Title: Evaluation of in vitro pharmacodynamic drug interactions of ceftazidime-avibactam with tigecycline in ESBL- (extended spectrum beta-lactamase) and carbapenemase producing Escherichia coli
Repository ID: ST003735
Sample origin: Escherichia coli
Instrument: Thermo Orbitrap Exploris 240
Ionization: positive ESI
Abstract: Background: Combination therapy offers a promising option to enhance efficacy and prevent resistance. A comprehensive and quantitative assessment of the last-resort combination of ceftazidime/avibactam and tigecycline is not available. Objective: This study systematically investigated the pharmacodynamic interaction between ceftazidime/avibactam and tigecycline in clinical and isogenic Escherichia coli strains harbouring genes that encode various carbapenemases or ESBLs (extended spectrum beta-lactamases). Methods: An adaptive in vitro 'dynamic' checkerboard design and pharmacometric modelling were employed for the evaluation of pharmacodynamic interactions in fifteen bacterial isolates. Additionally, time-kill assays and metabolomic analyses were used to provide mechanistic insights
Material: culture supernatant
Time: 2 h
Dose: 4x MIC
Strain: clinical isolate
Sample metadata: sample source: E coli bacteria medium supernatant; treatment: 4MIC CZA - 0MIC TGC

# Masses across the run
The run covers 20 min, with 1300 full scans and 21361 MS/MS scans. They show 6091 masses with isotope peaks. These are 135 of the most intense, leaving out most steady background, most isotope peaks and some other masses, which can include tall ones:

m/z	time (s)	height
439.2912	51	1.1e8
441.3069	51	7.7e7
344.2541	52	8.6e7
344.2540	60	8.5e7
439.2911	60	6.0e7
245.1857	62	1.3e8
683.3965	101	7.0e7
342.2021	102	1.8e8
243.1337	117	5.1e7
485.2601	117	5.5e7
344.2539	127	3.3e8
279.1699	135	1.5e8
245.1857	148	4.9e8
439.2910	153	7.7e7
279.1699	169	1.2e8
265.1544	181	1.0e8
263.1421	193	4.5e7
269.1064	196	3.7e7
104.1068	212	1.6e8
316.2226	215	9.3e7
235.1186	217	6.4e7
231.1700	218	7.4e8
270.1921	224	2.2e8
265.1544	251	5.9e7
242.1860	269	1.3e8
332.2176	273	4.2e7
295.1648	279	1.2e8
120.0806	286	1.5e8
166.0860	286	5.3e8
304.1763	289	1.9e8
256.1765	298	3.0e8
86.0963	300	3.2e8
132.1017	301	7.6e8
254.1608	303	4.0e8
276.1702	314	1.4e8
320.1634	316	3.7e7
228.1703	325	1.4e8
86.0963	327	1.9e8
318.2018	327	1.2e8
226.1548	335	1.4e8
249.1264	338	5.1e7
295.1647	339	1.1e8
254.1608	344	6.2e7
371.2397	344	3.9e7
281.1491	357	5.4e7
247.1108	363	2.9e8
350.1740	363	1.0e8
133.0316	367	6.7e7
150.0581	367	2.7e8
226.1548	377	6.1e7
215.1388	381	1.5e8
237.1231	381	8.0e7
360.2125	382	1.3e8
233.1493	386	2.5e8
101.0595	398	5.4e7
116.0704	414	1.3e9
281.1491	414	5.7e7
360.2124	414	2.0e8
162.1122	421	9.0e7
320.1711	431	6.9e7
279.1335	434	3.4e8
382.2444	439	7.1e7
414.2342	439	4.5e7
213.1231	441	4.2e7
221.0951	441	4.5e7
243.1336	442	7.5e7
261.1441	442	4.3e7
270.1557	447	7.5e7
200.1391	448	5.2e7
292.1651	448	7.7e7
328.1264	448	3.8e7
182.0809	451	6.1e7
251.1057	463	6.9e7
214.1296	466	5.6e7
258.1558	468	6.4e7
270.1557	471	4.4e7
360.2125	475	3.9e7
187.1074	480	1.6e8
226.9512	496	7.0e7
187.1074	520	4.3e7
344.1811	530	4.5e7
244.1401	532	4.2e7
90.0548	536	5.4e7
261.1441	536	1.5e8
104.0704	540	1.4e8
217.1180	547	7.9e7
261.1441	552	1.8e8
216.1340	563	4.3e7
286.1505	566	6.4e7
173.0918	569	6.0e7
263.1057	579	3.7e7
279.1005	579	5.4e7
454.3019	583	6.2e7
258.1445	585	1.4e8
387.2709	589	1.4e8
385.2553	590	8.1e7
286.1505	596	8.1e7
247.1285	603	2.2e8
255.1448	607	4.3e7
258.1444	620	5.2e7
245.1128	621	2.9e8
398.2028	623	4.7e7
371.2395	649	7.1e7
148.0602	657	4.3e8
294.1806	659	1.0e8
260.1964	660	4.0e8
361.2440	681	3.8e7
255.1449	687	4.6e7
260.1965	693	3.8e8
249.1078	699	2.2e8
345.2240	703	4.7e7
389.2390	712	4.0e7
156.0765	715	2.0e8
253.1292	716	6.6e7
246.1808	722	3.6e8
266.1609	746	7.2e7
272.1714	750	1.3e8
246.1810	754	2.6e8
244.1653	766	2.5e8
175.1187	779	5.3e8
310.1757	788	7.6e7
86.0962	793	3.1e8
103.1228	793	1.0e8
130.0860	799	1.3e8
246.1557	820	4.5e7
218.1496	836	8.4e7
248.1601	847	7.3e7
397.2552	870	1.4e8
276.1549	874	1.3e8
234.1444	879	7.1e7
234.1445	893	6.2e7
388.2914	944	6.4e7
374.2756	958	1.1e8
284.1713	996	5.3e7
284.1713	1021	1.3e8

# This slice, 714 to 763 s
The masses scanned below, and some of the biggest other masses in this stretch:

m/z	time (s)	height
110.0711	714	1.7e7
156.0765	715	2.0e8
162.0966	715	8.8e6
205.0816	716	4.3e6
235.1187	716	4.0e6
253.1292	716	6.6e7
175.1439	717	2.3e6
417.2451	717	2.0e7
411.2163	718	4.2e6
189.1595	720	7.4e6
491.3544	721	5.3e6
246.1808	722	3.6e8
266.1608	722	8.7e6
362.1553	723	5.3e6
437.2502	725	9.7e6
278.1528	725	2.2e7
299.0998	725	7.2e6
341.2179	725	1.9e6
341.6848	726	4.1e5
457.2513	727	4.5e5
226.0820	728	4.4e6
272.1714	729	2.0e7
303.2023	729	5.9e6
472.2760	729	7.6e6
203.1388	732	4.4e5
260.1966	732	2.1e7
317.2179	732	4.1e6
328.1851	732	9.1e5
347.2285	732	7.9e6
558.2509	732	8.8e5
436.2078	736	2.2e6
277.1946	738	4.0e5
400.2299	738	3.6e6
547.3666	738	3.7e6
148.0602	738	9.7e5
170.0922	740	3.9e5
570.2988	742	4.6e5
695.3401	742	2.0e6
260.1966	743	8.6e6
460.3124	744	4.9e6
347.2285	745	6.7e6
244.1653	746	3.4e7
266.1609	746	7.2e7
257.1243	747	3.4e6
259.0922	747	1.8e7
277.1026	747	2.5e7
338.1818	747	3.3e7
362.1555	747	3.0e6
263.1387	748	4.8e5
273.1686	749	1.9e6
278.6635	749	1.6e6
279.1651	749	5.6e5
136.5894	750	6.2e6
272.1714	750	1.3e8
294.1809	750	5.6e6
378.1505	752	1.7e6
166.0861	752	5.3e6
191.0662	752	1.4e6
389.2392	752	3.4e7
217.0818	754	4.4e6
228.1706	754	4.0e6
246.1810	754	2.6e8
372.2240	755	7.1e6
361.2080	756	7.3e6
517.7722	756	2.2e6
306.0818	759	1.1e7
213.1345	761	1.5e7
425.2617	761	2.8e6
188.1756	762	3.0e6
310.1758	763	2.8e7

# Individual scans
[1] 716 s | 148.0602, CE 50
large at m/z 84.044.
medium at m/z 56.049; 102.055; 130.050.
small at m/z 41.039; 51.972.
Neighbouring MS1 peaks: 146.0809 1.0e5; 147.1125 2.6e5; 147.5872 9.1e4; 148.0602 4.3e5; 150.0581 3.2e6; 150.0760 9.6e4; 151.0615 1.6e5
Ion formula C5H10NO4+; adduct and structure open. Likely class: Carboxylic acids and derivatives. Possibly formed in the source.
Peaks: 41.039: C3H5+ | 56.049: C3H6N+ | 84.044: C4H6NO+ | 102.055: C4H8NO2+ | 130.050: C5H8NO3+

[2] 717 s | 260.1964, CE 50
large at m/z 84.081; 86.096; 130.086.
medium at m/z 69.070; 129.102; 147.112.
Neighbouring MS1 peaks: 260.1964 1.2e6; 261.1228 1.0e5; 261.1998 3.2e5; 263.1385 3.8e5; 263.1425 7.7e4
Level 2: H-Lys-Leu-OH | C12H25N3O3 | [M+H]+ | C(N)CCCC(N)C(=O)NC(CC(C)C)C(=O)O Alternative with the same formula: isoleucyl-lysine (CCC(C)C(N)C(=O)NC(CCCCN)C(=O)O). (Organic acids and derivatives / Carboxylic acids and derivatives).
Peaks: 84.081: C5H10N+ | 86.096: C5H12N+ | 129.102: C6H13N2O+ | 130.086: C6H12NO2+ | 147.112: C6H15N2O2+

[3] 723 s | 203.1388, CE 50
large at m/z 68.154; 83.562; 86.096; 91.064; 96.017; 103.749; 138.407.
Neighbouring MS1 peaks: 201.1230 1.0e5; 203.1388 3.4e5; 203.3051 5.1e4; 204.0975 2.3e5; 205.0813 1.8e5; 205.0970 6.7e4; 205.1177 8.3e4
Likely formula C9H18N2O3 ([M+H]+, ion C9H19N2O3+). Much of the strong signal is not assigned to this ion.

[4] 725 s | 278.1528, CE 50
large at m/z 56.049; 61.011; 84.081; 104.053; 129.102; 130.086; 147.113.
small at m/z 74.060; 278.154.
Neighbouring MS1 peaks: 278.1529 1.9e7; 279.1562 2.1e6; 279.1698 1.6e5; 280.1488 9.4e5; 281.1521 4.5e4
Tentatively methionyllysine, CSCCC(N)C(=O)NC(CCCCN)C(=O)O or a related isomer (C11H23N3O3S, [M+H]+).
Peaks: 56.049: C3H6N+ | 61.011: C2H5S+ | 84.081: C5H10N+ | 104.053: C4H10NS+ | 129.102: C6H13N2O+ | 130.086: C6H12NO2+ | 147.113: C6H15N2O2+ | 278.154: precursor

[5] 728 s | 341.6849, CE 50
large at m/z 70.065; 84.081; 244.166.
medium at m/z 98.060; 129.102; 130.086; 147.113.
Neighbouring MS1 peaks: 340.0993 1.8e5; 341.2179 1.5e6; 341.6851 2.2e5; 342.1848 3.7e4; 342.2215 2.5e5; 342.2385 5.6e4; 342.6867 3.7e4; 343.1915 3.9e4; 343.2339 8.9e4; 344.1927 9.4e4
Low-mass fragments fit 130.086 C6H12NO2+, 129.102 C6H13N2O+, 98.060 C5H8NO+, 84.081 C5H10N+, 70.065 C4H8N+. Formula: undetermined. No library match. The spectrum may be mixed.

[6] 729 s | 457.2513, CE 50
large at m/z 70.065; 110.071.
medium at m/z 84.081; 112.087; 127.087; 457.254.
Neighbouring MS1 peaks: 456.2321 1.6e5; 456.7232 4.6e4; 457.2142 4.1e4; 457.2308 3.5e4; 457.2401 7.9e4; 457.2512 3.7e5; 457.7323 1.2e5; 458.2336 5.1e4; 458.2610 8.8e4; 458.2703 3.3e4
Low-mass fragments fit 110.071 C5H8N3+, 84.081 C5H10N+, 70.065 C4H8N+. Formula: undetermined. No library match.

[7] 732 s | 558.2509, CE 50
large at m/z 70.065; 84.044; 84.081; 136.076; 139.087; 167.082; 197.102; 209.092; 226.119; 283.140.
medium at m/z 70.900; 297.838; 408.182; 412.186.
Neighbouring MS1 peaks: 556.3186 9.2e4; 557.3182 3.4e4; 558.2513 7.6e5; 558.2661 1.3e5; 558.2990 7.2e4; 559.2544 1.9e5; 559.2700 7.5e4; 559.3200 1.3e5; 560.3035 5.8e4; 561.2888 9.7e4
Ion formula probably C22H36N7O10+.
Peaks: 70.065: C4H8N+ | 84.044: C4H6NO+ | 84.081: C5H10N+ | 136.076: C8H10NO+ | 139.087: C7H11N2O+ | 167.082: C8H11N2O2+ | 209.092: C10H13N2O3+ | 226.119: C10H16N3O3+ | 283.140: C12H19N4O4+ | 408.182: C13H26N7O8+

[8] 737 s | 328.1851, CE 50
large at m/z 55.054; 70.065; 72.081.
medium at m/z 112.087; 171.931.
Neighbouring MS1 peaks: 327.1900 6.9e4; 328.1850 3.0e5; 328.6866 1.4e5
Likely formula C15H25N3O5 ([M+H]+, ion C15H26N3O5+). This scan alone may not settle the call.
Candidates for C15H25N3O5 [M+H]+, with the chance of each: CC(C)C(NC(=O)C1CCCN1)C(=O)N1CC(O)CC1C(=O)O (in silico) (0.10) | something else (0.90)
Peaks: 55.054: C4H7+ | 70.065: C4H8N+ | 72.081: C4H10N+ | 112.087: C5H10N3+

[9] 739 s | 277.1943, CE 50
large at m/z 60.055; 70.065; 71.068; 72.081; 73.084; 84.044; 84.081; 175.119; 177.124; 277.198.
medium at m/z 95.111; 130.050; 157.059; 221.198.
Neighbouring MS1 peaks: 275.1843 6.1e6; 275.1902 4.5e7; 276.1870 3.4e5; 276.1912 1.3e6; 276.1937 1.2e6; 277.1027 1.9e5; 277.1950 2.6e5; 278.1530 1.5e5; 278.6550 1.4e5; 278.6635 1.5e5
Low-mass fragments fit 84.081 C5H10N+, 72.081 C4H10N+, 70.065 C4H8N+. Ranked ion formulas (unconfirmed): C13H29N2O2S+ 0.10. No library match.

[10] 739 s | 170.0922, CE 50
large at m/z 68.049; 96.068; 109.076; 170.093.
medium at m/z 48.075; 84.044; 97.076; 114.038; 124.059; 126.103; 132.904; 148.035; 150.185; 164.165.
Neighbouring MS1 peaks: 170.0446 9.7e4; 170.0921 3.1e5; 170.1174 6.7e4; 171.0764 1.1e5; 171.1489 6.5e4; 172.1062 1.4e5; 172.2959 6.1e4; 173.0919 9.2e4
Tentatively 3-methylhistidine, Cn1cncc1CC(N)C(=O)O (C7H11N3O2, [M+H]+).
Candidates for C7H11N3O2 [M+H]+, with the chance of each: 3-methylhistidine, Cn1cncc1CC(N)C(=O)O (0.57) | 1-Methyl-L-histidine, Cn1cnc(CC(N)C(=O)O)c1 (0.08) | something else (0.35)
Peaks: 68.049: C4H6N+ | 84.044: C4H6NO+ | 97.076: C5H9N2+ | 109.076: C6H9N2+ | 126.103: C6H12N3+ | 170.093: precursor

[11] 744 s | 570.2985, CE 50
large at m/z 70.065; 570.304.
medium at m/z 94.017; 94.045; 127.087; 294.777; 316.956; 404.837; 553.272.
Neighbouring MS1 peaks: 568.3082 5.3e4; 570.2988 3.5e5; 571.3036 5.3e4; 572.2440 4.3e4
Low-mass fragments fit 127.087 C6H11N2O+, 70.065 C4H8N+. Ranked ion formulas (unconfirmed): C31H44N3O5S+ 0.44; C22H44N5O12+ 0.09. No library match.

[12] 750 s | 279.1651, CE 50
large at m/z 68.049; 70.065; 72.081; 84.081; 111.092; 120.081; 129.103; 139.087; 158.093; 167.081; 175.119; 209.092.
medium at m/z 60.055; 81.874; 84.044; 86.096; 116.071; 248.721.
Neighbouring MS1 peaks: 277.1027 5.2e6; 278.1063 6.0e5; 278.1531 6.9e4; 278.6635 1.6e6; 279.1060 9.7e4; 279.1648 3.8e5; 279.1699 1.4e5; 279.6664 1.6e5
Low-mass fragments fit 158.093 C6H12N3O2+, 129.103 C6H13N2O+, 120.081 C8H10N+, 111.092 C6H11N2+, 86.096 C5H12N+, 84.081 C5H10N+, 84.044 C4H6NO+, 72.081 C4H10N+, 70.065 C4H8N+, 68.049 C4H6N+. Formula: undetermined. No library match.

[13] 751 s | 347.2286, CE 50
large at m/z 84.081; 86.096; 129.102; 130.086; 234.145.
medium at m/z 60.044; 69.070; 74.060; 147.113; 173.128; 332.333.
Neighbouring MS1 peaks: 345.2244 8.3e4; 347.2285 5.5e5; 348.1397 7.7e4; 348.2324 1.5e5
Tentatively Lys-Leu-Ser, CC(C)CC(NC(=O)C(N)CCCCN)C(=O)NC(CO)C(=O)O or a related isomer (C15H30N4O5, [M+H]+). Likely class: Polypeptides.
Candidates for C15H30N4O5 [M+H]+, with the chance of each: Lys-Leu-Ser, CC(C)CC(NC(=O)C(N)CCCCN)C(=O)NC(CO)C(=O)O (0.20) | Lys-Ile-Ser, CCC(C)C(NC(=O)C(N)CCCCN)C(=O)NC(CO)C(=O)O (0.05) | something else (0.75)
Peaks: 60.044: C2H6NO+ | 69.070: C5H9+ | 74.060: C3H8NO+ | 84.081: C5H10N+ | 86.096: C5H12N+ | 129.102: C6H13N2O+ | 130.086: C6H12NO2+ | 147.113: C6H15N2O2+ | 173.128: C8H17N2O2+ | 234.145: C9H20N3O4+

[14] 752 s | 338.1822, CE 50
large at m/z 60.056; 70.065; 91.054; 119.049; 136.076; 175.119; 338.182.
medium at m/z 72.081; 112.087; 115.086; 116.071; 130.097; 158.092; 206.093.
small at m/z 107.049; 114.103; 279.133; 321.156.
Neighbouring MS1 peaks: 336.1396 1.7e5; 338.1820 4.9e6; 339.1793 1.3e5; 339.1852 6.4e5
[M+H]+ of C15H23N5O4; probably Kyotorphin, N=C(N)NCCCC(NC(=O)C(N)Cc1ccc(O)cc1)C(=O)O or a near isomer. Likely class: Carboxylic acids and derivatives.
Peaks: 70.065: C4H8N+ | 72.081: C4H10N+ | 91.054: C7H7+ | 112.087: C5H10N3+ | 115.086: C5H11N2O+ | 116.071: C5H10NO2+ | 119.049: C8H7O+ | 130.097: C5H12N3O+ | 136.076: C8H10NO+ | 158.092: C6H12N3O2+ | 175.119: C6H15N4O2+ | 206.093: C10H12N3O2+ | 321.156: C15H21N4O4+ | 338.182: precursor

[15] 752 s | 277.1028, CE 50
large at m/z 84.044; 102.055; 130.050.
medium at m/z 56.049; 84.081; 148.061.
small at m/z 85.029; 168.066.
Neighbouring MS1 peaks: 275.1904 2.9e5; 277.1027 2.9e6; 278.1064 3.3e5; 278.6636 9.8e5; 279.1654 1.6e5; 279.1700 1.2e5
Tentatively Glu-glu, NC(CCC(=O)O)C(=O)NC(CCC(=O)O)C(=O)O or a related isomer (C10H16N2O7, [M+H]+). Likely class: Carboxylic acids and derivatives.
Peaks: 56.049: C3H6N+ | 84.044: C4H6NO+ | 84.081: C5H10N+ | 85.029: C4H5O2+ | 102.055: C4H8NO2+ | 130.050: C5H8NO3+ | 148.061: C5H10NO4+

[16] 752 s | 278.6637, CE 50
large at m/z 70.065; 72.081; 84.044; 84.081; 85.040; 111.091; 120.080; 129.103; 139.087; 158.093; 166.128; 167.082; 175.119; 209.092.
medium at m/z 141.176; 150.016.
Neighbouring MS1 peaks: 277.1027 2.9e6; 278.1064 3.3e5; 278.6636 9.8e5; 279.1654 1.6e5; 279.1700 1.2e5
Low-mass fragments fit 72.081 C4H10N+, 70.065 C4H8N+. Formula: undetermined. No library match.

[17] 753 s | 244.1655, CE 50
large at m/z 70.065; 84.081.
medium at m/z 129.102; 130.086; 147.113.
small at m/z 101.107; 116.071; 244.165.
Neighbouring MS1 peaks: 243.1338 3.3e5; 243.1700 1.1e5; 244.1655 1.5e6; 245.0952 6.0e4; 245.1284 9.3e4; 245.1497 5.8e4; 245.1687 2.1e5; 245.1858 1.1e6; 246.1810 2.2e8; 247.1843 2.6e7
Tentatively Lysylproline, NCCCCC(N)C(=O)N1CCCC1C(=O)O or a related isomer (C11H21N3O3, [M+H]+).
Candidates for C11H21N3O3 [M+H]+, with the chance of each: Lysylproline, NCCCCC(N)C(=O)N1CCCC1C(=O)O (0.17) | prolyllysine, NCCCCC(NC(=O)C1CCCN1)C(=O)O (0.14) | something else (0.69)
Peaks: 70.065: C4H8N+ | 84.081: C5H10N+ | 116.071: C5H10NO2+ | 129.102: C6H13N2O+ | 130.086: C6H12NO2+ | 147.113: C6H15N2O2+ | 244.165: precursor

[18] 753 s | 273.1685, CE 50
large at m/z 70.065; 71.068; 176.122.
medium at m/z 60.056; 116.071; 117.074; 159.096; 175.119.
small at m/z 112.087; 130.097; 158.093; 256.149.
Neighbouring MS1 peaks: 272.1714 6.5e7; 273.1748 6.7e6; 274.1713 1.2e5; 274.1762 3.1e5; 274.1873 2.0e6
Low-mass fragments fit 70.065 C4H8N+. Formula: undetermined. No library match. The spectrum may be mixed.

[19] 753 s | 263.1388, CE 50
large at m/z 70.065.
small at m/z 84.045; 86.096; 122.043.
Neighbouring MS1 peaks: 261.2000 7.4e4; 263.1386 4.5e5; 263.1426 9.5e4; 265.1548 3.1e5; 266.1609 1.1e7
Ion formula probably C14H19N2O3+. Possibly formed in the source.
Peaks: 70.065: C4H8N+ | 86.096: C5H12N+

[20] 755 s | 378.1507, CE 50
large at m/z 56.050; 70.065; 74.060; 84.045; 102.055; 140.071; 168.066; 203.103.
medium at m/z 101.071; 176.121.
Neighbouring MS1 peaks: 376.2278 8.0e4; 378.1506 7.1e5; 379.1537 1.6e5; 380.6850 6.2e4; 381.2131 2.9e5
Tentatively Thr-Glu-Glu, CC(O)C(N)C(=O)NC(CCC(=O)O)C(=O)NC(CCC(=O)O)C(=O)O or a related isomer (C14H23N3O9, [M+H]+).
Peaks: 56.050: C3H6N+ | 70.065: C4H8N+ | 74.060: C3H8NO+ | 84.045: C4H6NO+ | 101.071: C4H9N2O+ | 102.055: C4H8NO2+ | 140.071: C7H10NO2+ | 168.066: C8H10NO3+ | 203.103: C8H15N2O4+

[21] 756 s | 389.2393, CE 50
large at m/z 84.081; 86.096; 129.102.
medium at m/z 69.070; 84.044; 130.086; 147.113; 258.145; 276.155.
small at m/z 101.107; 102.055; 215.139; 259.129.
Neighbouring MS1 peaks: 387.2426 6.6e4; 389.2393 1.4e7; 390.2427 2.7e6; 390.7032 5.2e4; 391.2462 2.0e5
Tentatively Lys-Ile-Glu, CCC(C)C(NC(=O)C(N)CCCCN)C(=O)NC(CCC(=O)O)C(=O)O or a related isomer (C17H32N4O6, [M+H]+). Likely class: Polypeptides.
Candidates for C17H32N4O6 [M+H]+, with the chance of each: Lys-Ile-Glu, CCC(C)C(NC(=O)C(N)CCCCN)C(=O)NC(CCC(=O)O)C(=O)O (0.30) | Lys-Leu-Glu, CC(C)CC(NC(=O)C(N)CCCCN)C(=O)NC(CCC(=O)O)C(=O)O (0.11) | something else (0.59)
Peaks: 69.070: C5H9+ | 84.044: C4H6NO+ | 84.081: C5H10N+ | 86.096: C5H12N+ | 129.102: C6H13N2O+ | 130.086: C6H12NO2+ | 147.113: C6H15N2O2+ | 258.145: C11H20N3O4+ | 276.155: C11H22N3O5+

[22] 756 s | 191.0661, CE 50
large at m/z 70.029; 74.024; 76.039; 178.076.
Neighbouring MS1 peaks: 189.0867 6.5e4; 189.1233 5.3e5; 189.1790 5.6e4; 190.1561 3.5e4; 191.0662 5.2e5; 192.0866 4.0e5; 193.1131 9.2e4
Tentatively H-ASP(GLY-OH)-OH, NC(CC(=O)NCC(=O)O)C(=O)O (C6H10N2O5, [M+H]+).
Candidates for C6H10N2O5 [M+H]+, with the chance of each: H-ASP(GLY-OH)-OH, NC(CC(=O)NCC(=O)O)C(=O)O (0.56) | NC(CC(=O)O)C(=O)NCC(=O)O (0.08) | something else (0.36)
Peaks: 70.029: C3H4NO+ | 74.024: C2H4NO2+ | 76.039: C2H6NO2+

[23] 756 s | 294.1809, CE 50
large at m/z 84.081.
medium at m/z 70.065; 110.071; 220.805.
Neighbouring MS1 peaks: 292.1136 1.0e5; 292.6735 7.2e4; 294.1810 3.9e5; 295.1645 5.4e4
Likely formula C15H23N3O3 ([M+H]+, ion C15H24N3O3+).
Peaks: 70.065: C4H8N+ | 84.081: C5H10N+ | 110.071: C5H8N3+

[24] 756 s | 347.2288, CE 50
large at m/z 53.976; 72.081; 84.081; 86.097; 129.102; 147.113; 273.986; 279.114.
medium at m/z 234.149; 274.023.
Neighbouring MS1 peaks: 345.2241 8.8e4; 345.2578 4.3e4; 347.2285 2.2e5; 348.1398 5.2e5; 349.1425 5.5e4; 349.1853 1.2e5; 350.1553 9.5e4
Tentatively isoleucylseryllysine, CCC(C)C(N)C(=O)NC(CO)C(=O)NC(CCCCN)C(=O)O or a related isomer (C15H30N4O5, [M+H]+). Likely class: Polypeptides.
Candidates for C15H30N4O5 [M+H]+, with the chance of each: isoleucylseryllysine, CCC(C)C(N)C(=O)NC(CO)C(=O)NC(CCCCN)C(=O)O (0.22) | Leu-Ser-Lys, CC(C)CC(N)C(=O)NC(CO)C(=O)NC(CCCCN)C(=O)O (0.03) | something else (0.75)
Peaks: 72.081: C4H10N+ | 84.081: C5H10N+ | 86.097: C5H12N+ | 129.102: C6H13N2O+ | 147.113: C6H15N2O2+ | 234.149: C14H20NO2+

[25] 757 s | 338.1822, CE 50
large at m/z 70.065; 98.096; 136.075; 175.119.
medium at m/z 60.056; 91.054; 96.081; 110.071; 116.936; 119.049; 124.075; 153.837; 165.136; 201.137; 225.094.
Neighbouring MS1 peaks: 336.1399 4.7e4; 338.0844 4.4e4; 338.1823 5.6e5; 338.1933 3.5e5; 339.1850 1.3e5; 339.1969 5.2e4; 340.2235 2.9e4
[M+H]+ of C15H23N5O4; probably Kyotorphin, N=C(N)NCCCC(NC(=O)C(N)Cc1ccc(O)cc1)C(=O)O or a near isomer. Likely class: Carboxylic acids and derivatives.
Peaks: 70.065: C4H8N+ | 91.054: C7H7+ | 96.081: C6H10N+ | 98.096: C6H12N+ | 110.071: C5H8N3+ | 119.049: C8H7O+ | 124.075: C7H10NO+ | 136.075: C8H10NO+ | 175.119: C6H15N4O2+

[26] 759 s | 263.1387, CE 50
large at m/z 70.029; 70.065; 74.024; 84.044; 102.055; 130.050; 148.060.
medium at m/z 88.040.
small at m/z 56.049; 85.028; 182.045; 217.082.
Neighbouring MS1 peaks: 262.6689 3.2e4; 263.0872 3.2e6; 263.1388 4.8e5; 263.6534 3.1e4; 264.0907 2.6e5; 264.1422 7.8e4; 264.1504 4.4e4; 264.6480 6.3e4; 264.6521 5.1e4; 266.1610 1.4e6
Ion formula C14H19N2O3+; adduct and structure open. Possibly formed in the source.
Peaks: 56.049: C3H6N+ | 70.029: C3H4NO+ | 70.065: C4H8N+ | 74.024: C2H4NO2+ | 84.044: C4H6NO+ | 88.040: C3H6NO2+ | 102.055: C4H8NO2+ | 130.050: C5H8NO3+

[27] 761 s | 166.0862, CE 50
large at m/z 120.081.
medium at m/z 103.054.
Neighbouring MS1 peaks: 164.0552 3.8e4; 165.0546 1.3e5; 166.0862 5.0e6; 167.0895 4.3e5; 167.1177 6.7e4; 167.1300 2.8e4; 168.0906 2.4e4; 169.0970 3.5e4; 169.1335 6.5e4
Neutral formula C9H11NO2 ([M+H]+); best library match Phenylalanine, SMILES NC(Cc1ccccc1)C(=O)O. No standard was run, so an isomer is possible. Class: Carboxylic acids and derivatives.
Peaks: 103.054: C8H7+ | 120.081: C8H10N+

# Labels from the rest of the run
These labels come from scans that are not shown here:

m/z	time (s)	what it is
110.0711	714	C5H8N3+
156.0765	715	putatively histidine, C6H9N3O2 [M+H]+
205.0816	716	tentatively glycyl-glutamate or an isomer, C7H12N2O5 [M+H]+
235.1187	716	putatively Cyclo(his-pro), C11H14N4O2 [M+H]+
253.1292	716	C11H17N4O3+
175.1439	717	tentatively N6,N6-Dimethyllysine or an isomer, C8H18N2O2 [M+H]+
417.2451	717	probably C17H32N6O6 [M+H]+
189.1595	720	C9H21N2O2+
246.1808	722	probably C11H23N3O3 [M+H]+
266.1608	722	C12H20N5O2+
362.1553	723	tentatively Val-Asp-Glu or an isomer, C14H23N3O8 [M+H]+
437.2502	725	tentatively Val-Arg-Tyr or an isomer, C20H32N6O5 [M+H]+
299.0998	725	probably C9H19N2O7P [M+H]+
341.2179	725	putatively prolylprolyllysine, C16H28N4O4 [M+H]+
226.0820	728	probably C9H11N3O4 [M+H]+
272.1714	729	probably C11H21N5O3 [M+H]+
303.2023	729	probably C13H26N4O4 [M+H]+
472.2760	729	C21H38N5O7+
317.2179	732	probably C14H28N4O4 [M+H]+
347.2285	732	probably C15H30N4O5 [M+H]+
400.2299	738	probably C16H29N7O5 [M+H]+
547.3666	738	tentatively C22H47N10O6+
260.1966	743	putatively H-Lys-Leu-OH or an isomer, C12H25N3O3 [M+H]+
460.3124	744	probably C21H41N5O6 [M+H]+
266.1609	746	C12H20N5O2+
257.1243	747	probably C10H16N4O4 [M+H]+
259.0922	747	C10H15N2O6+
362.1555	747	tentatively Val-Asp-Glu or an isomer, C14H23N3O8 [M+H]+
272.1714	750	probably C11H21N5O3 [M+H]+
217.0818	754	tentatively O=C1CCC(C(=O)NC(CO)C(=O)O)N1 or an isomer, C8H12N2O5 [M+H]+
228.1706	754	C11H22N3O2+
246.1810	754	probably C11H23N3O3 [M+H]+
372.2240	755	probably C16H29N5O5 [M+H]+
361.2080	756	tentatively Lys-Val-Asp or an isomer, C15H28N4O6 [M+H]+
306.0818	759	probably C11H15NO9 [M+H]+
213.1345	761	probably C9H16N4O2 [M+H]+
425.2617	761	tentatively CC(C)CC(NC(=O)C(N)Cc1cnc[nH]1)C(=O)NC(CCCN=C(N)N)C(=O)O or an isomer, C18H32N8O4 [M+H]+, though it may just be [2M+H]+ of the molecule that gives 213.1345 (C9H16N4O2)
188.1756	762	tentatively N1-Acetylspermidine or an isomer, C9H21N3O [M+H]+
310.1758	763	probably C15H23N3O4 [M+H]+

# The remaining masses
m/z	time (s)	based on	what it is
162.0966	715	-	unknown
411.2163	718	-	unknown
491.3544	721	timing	probably [2M+H]+ of the molecule that gives 246.1808 (C11H23N3O3)
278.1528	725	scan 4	tentatively methionyllysine or an isomer, C11H23N3O3S [M+H]+
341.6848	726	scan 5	unknown
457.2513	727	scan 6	unknown
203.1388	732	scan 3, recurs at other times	probably C9H18N2O3 [M+H]+ (the spectrum may be mixed) (perhaps background, or a peak's tail)
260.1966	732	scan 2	putatively H-Lys-Leu-OH or an isomer, C12H25N3O3 [M+H]+
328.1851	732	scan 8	probably C15H25N3O5 [M+H]+
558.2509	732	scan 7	tentatively C22H36N7O10+
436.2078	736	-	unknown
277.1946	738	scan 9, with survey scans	probably an isotope peak of 274.1869
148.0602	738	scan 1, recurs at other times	C5H10NO4+ (perhaps background, or a peak's tail)
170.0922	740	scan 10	tentatively 3-methylhistidine, C7H11N3O2 [M+H]+
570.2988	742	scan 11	unknown
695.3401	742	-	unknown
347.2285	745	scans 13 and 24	tentatively Lys-Leu-Ser or an isomer, C15H30N4O5 [M+H]+
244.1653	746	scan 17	tentatively Lysylproline or an isomer, C11H21N3O3 [M+H]+
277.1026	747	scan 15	tentatively Glu-glu or an isomer, C10H16N2O7 [M+H]+
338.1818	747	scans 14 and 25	likely Kyotorphin or an isomer, C15H23N5O4 [M+H]+
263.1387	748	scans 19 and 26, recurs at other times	tentatively C14H19N2O3+ (perhaps background, or a peak's tail)
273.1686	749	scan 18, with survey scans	probably an isotope peak of 272.1714
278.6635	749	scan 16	unknown
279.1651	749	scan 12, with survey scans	probably an isotope peak of 278.6635
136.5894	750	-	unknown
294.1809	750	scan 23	probably C15H23N3O3 [M+H]+
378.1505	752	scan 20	tentatively Thr-Glu-Glu or an isomer, C14H23N3O9 [M+H]+
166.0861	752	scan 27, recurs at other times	putatively Phenylalanine, C9H11NO2 [M+H]+ (perhaps background, or a peak's tail)
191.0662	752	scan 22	tentatively H-ASP(GLY-OH)-OH, C6H10N2O5 [M+H]+
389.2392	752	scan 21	tentatively Lys-Ile-Glu or an isomer, C17H32N4O6 [M+H]+
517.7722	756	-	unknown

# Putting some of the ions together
- At 722 s, 2 masses probably come from one molecule, C11H23N3O3: 246.1808 [M+H]+ and 491.3544 [2M+H]+.